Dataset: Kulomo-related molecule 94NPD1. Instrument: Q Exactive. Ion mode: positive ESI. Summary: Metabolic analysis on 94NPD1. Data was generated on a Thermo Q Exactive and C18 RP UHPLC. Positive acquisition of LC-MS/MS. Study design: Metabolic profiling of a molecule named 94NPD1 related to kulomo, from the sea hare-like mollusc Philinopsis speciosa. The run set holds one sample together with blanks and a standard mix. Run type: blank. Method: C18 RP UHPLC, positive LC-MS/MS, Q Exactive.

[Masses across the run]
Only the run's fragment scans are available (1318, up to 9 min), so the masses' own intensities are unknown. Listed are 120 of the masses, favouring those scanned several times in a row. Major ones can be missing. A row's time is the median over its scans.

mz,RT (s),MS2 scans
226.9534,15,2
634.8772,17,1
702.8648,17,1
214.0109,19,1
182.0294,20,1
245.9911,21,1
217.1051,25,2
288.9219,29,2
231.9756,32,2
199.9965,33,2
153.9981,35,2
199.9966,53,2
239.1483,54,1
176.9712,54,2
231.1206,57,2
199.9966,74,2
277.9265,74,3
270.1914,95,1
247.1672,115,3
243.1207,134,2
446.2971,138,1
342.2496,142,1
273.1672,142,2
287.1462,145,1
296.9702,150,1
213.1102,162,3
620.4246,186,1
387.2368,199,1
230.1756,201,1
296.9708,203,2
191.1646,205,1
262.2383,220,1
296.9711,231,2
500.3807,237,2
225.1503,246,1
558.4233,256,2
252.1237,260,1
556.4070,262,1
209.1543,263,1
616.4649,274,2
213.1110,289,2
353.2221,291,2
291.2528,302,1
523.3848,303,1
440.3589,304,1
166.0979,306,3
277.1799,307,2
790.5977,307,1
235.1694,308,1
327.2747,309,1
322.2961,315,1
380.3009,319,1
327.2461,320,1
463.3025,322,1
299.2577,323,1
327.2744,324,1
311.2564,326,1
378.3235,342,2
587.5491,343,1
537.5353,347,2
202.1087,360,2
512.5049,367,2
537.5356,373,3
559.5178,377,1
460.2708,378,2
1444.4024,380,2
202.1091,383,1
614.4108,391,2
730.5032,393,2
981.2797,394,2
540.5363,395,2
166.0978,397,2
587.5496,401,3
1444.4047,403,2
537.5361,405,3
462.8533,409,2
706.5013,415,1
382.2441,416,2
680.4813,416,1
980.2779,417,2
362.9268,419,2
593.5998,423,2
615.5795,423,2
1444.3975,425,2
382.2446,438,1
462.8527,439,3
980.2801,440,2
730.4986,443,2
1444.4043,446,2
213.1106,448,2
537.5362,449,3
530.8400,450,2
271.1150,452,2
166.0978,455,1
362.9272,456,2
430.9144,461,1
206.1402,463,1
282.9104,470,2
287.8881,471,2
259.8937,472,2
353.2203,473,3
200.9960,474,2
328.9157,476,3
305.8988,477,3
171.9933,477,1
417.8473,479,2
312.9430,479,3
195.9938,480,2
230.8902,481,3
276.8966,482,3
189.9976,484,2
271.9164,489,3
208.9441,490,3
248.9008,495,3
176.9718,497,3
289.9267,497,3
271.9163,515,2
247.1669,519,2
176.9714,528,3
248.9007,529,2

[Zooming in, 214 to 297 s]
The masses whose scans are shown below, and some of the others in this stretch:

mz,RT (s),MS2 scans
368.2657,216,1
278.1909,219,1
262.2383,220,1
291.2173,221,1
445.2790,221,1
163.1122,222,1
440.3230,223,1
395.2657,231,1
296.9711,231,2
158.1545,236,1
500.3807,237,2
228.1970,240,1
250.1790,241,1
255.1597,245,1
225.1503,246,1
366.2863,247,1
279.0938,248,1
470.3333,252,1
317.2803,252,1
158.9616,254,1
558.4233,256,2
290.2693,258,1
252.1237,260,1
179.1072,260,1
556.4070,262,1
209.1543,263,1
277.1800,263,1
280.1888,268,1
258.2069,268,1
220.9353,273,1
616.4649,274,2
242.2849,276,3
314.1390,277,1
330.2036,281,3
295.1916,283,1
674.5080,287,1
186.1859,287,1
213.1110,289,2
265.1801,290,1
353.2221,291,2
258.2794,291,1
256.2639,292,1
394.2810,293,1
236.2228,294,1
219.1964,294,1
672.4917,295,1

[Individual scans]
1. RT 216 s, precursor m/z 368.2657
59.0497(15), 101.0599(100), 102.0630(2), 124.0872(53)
Tentative composition C17H38NO7+. This spectrum alone may not be enough to confirm it. Estimated probability 0.59.
Peak formulas, by exact mass:
- 59.0497 C3H7O+
- 101.0599 C5H9O2+

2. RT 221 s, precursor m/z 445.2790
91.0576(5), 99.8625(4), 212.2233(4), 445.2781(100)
The ion is C21H42NaO8+. This ion alone may not settle the call.

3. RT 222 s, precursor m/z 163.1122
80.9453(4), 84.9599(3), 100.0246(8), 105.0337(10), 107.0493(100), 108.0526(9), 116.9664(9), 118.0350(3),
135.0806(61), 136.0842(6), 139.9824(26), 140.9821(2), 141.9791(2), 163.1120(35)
Likely formula C11H14O ([M+H]+, ion C11H15O+). This scan alone may not settle the call. Estimated probability 0.81.
Peak formulas, by exact mass:
- 105.0337 C7H5O+ loss of C4H10
- 107.0493 C7H7O+ loss of C4H8
- 135.0806 C9H11O+ loss of C2H4
- 163.1120 C11H15O+ precursor

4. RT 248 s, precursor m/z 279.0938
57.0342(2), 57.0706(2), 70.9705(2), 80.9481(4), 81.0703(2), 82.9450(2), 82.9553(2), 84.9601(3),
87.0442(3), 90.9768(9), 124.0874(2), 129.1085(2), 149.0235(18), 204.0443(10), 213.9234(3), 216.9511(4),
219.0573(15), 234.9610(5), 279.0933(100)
Tentative composition C18H16OP+.

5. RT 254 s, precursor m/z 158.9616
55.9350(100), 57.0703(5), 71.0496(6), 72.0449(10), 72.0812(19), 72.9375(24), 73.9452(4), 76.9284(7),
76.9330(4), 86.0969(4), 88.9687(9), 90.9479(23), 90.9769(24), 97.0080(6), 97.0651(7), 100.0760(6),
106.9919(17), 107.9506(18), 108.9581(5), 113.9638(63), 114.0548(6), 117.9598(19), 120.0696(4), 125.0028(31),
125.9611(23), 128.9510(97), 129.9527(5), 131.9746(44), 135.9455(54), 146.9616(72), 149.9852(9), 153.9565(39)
Reads as salt cluster ion. Estimated probability 0.80.

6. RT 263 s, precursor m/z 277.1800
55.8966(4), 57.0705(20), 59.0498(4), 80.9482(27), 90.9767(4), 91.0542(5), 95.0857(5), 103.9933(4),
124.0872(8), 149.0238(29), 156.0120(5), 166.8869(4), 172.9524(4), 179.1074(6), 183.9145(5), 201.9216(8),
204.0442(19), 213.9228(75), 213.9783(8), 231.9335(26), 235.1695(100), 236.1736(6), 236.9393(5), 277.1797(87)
Losses from the precursor: C2H2O to 235.1695. Small ions: 95.0857 C7H11+, 57.0705 C4H9+.

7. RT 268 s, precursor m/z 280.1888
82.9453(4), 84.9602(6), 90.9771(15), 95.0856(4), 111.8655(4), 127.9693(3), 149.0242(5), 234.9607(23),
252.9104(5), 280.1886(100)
Reads as inorganic or metal-containing ion. This scan alone may not settle the call. Estimated probability 0.78.

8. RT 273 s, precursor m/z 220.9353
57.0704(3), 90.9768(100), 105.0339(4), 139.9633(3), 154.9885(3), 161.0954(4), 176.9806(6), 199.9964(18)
Reads as inorganic or metal-containing ion. Estimated probability 0.80.

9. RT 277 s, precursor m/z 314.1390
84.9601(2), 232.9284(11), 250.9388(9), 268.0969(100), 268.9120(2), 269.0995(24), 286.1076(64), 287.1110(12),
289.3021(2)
[M+H]+ of C18H19NO4, probably Coumarin 314, CCOC(=O)c1cc2cc3c4c(c2oc1=O)CCCN4CCC3. Estimated probability 0.84. Class: Coumarins and derivatives. This scan alone may not settle the call.
Candidates for C18H19NO4 [M+H]+, with the chance of each:
- Coumarin 314, CCOC(=O)c1cc2cc3c4c(c2oc1=O)CCCN4CCC3 (84%)
- not listed (16%)
Peak formulas, by exact mass:
- 268.0969 C16H14NO3+ loss of C2H6O
- 286.1076 C16H16NO4+ loss of C2H4

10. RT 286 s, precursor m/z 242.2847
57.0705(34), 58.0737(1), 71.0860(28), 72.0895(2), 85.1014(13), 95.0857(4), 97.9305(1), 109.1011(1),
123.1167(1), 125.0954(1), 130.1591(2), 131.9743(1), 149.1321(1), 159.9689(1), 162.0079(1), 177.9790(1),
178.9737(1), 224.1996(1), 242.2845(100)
The ion is C16H36N+. Estimated probability 1.00. Class: Organonitrogen compounds.
Peak formulas, by exact mass:
- 57.0705 C4H9+
- 71.0860 C5H11+
- 85.1014 C6H13+
- 130.1591 C8H20N+
- 242.2845 C16H36N+ precursor

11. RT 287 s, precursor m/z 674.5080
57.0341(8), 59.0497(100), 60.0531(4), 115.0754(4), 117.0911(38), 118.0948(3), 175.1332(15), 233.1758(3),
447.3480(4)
[M+NH4]+ of C33H68O12: PPG (11), CC(O)COC(C)COC(C)COC(C)COC(C)COC(C)COC(C)COC(C)COC(C)COC(C)COC(C)CO. Estimated probability 0.94. Class: Organooxygen compounds.
Candidates for C33H68O12 [M+NH4]+, with the chance of each:
- PPG (11), CC(O)COC(C)COC(C)COC(C)COC(C)COC(C)COC(C)COC(C)COC(C)COC(C)COC(C)CO (94%)
- not listed (6%)
Peak formulas, by exact mass:
- 57.0341 C3H5O+
- 59.0497 C3H7O+
- 115.0754 C6H11O2+
- 117.0911 C6H13O2+
- 175.1332 C9H19O3+

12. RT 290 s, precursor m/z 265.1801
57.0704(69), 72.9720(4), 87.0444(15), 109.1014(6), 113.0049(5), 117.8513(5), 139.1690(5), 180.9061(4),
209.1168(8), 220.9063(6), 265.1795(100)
Likely formula C16H24O3 ([M+H]+, ion C16H25O3+). Estimated probability 0.89.
Candidates for C16H24O3 [M+H]+, with the chance of each:
- 2-(3,5-ditert-butyl-4-hydroxyphenyl)acetic acid, CC(C)(C)c1cc(CC(=O)O)cc(C(C)(C)C)c1O (17%)
- Methyl 3,5-di-tert-butyl-4-hydroxybenzoate, COC(=O)c1cc(C(C)(C)C)c(O)c(C(C)(C)C)c1 (13%)
- not listed (70%)
Peak formulas, by exact mass:
- 57.0704 C4H9+
- 87.0444 C4H7O2+
- 109.1014 C8H13+
- 209.1168 C12H17O3+ loss of C4H8
- 265.1795 C16H25O3+ precursor

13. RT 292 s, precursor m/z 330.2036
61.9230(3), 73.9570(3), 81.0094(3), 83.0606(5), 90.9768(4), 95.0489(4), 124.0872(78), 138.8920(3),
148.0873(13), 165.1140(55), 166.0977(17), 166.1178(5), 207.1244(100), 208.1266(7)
Ranked ion formulas (unconfirmed): C15H28N3O5+, score 0.53. Top candidate: [M+H]+ of C15H27N3O5. Assuming C15H28N3O5+: fragment formulas: 207.1244 C9H19O5+, 166.0977 C8H12N3O+, 148.0873 C8H10N3+, 124.0872 C6H10N3+, 83.0606 C4H7N2+.

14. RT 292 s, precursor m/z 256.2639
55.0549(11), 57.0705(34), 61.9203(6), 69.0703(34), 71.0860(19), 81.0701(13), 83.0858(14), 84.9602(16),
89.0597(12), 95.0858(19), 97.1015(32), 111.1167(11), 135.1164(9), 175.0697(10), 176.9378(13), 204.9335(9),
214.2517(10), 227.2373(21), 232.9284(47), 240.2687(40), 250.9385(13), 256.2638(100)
Likely formula C16H33NO ([M+H]+, ion C16H34NO+). Estimated probability 0.90.
Peak formulas, by exact mass:
- 55.0549 C4H7+
- 57.0705 C4H9+
- 69.0703 C5H9+
- 71.0860 C5H11+
- 81.0701 C6H9+
- 83.0858 C6H11+
- 95.0858 C7H11+
- 97.1015 C7H13+
- 111.1167 C8H15+
- 135.1164 C10H15+
- 214.2517 C14H32N+ loss of C2H2O
- 227.2373 C15H31O+ loss of CH3N
- 256.2638 C16H34NO+ precursor

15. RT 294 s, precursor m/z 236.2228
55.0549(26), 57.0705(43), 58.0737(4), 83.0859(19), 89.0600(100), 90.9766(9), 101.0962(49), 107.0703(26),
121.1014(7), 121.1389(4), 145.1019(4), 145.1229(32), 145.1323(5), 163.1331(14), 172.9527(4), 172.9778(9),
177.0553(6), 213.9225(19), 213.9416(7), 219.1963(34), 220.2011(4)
[M+NH4]+ of C12H26O3, probably 1-[2-(2-butoxyethoxy)ethoxy]butane, CCCCOCCOCCOCCCC. Estimated probability 0.75.
Candidates for C12H26O3 [M+NH4]+, with the chance of each:
- 1-[2-(2-butoxyethoxy)ethoxy]butane, CCCCOCCOCCOCCCC (75%)
- not listed (25%)
Peak formulas, by exact mass:
- 55.0549 C4H7+
- 57.0705 C4H9+
- 83.0859 C6H11+
- 101.0962 C6H13O+
- 107.0703 C4H11O3+
- 121.1014 C9H13+
- 163.1331 C8H19O3+ loss of C4H11N
- 219.1963 C12H27O3+ loss of NH3

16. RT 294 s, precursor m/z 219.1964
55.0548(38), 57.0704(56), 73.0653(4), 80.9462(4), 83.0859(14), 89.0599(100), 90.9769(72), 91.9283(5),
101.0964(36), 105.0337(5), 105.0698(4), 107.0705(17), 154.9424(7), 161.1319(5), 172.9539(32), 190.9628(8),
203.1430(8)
Appears at about the same time as scan 15, and together they fit one molecule, C12H26O3, as [M+NH4]+ there and [M+H]+ here. Tentatively 1-[2-(2-butoxyethoxy)ethoxy]butane, CCCCOCCOCCOCCCC (C12H26O3, [M+H]+). Estimated probability 0.68. Class: Organooxygen compounds.
Candidates for C12H26O3 [M+H]+, with the chance of each:
- 1-[2-(2-butoxyethoxy)ethoxy]butane, CCCCOCCOCCOCCCC (68%)
- not listed (32%)
Peak formulas, by exact mass:
- 55.0548 C4H7+
- 57.0704 C4H9+
- 73.0653 C4H9O+
- 83.0859 C6H11+
- 101.0964 C6H13O+
- 107.0705 C4H11O3+

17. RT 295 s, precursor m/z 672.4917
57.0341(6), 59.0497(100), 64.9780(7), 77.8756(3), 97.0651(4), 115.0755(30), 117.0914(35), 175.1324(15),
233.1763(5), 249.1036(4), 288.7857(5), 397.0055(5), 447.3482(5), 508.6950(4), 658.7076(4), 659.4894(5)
Likely formula C33H66O12 ([M+NH4]+, ion C33H70NO12+). Estimated probability 0.95.
Candidates for C33H66O12 [M+NH4]+, with the chance of each:
- CC(O)COC(C)COC(C)COC(C)COC(C)COC(C)COC(C)COC(C)COC(C)COC(C)COCC1CO1 (in silico) (8%)
- CC(CO)OCC(C)OCC(C)OCC(C)OCC(C)OCC(C)OCC(C)OCC(C)OCC(C)OCC(C)OCC1CO1 (in silico) (3%)
- not listed (89%)
Peak formulas, by exact mass:
- 57.0341 C3H5O+
- 59.0497 C3H7O+
- 115.0755 C6H11O2+
- 117.0914 C6H13O2+
- 175.1324 C9H19O3+
- 233.1763 C12H25O4+

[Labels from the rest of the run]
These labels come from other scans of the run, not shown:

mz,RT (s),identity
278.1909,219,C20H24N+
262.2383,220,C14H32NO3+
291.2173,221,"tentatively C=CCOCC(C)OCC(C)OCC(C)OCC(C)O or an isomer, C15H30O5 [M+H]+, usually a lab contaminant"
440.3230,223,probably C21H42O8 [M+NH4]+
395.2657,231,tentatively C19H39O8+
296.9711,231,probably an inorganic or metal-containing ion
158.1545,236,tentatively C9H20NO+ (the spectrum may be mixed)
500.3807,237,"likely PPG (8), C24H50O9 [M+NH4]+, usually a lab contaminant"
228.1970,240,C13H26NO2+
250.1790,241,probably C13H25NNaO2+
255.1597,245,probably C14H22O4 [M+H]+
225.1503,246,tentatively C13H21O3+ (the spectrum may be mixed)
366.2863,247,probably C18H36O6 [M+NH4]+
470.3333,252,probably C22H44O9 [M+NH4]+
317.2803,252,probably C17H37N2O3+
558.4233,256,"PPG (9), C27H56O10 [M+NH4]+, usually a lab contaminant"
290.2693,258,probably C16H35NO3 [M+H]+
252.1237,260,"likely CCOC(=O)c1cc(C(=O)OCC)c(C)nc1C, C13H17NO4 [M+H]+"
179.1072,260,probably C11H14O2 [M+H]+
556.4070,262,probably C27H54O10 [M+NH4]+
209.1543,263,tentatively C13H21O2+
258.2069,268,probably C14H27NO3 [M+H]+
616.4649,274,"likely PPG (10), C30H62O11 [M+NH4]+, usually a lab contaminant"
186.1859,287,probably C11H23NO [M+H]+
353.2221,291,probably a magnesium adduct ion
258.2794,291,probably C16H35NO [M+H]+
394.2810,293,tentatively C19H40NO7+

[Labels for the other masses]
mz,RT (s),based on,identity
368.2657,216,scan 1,tentatively C17H38NO7+
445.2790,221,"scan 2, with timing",probably [M+Na]+ of the molecule that gives 440.3230 (C21H42O8)
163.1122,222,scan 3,probably C11H14O [M+H]+
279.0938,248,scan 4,tentatively C18H16OP+
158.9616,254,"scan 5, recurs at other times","probably a salt cluster ion (perhaps background, or a peak's tail)"
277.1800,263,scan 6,unknown
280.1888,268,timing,probably [M+Na]+ of the molecule that gives 258.2069 (C14H27NO3)
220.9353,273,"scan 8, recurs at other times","probably an inorganic or metal-containing ion (perhaps background, or a peak's tail)"
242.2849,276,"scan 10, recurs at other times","C16H36N+ (perhaps background, or a peak's tail)"
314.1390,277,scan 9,"likely Coumarin 314, C18H19NO4 [M+H]+, usually a lab contaminant"
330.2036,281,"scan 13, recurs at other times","unknown (perhaps background, or a peak's tail)"
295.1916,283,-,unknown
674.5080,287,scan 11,"PPG (11), C33H68O12 [M+NH4]+, usually a lab contaminant"
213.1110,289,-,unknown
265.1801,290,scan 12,probably C16H24O3 [M+H]+
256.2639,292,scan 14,probably C16H33NO [M+H]+
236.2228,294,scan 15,"likely 1-[2-(2-butoxyethoxy)ethoxy]butane, C12H26O3 [M+NH4]+, usually a lab contaminant"
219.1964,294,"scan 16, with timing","probably [M+H]+ of the molecule that gives 236.2228 (likely 1-[2-(2-butoxyethoxy)ethoxy]butane), usually a lab contaminant"
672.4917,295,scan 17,probably C33H66O12 [M+NH4]+

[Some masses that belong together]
- At 223 s, 2 masses probably come from one molecule, C21H42O8: 440.3230 [M+NH4]+ and 445.2790 [M+Na]+.
- At 268 s, 2 masses probably come from one molecule, C14H27NO3: 258.2069 [M+H]+ and 280.1888 [M+Na]+.
- At 294 s, 2 masses probably come from one molecule, likely 1-[2-(2-butoxyethoxy)ethoxy]butane (C12H26O3), usually a lab contaminant: 236.2228 [M+NH4]+ and 219.1964 [M+H]+.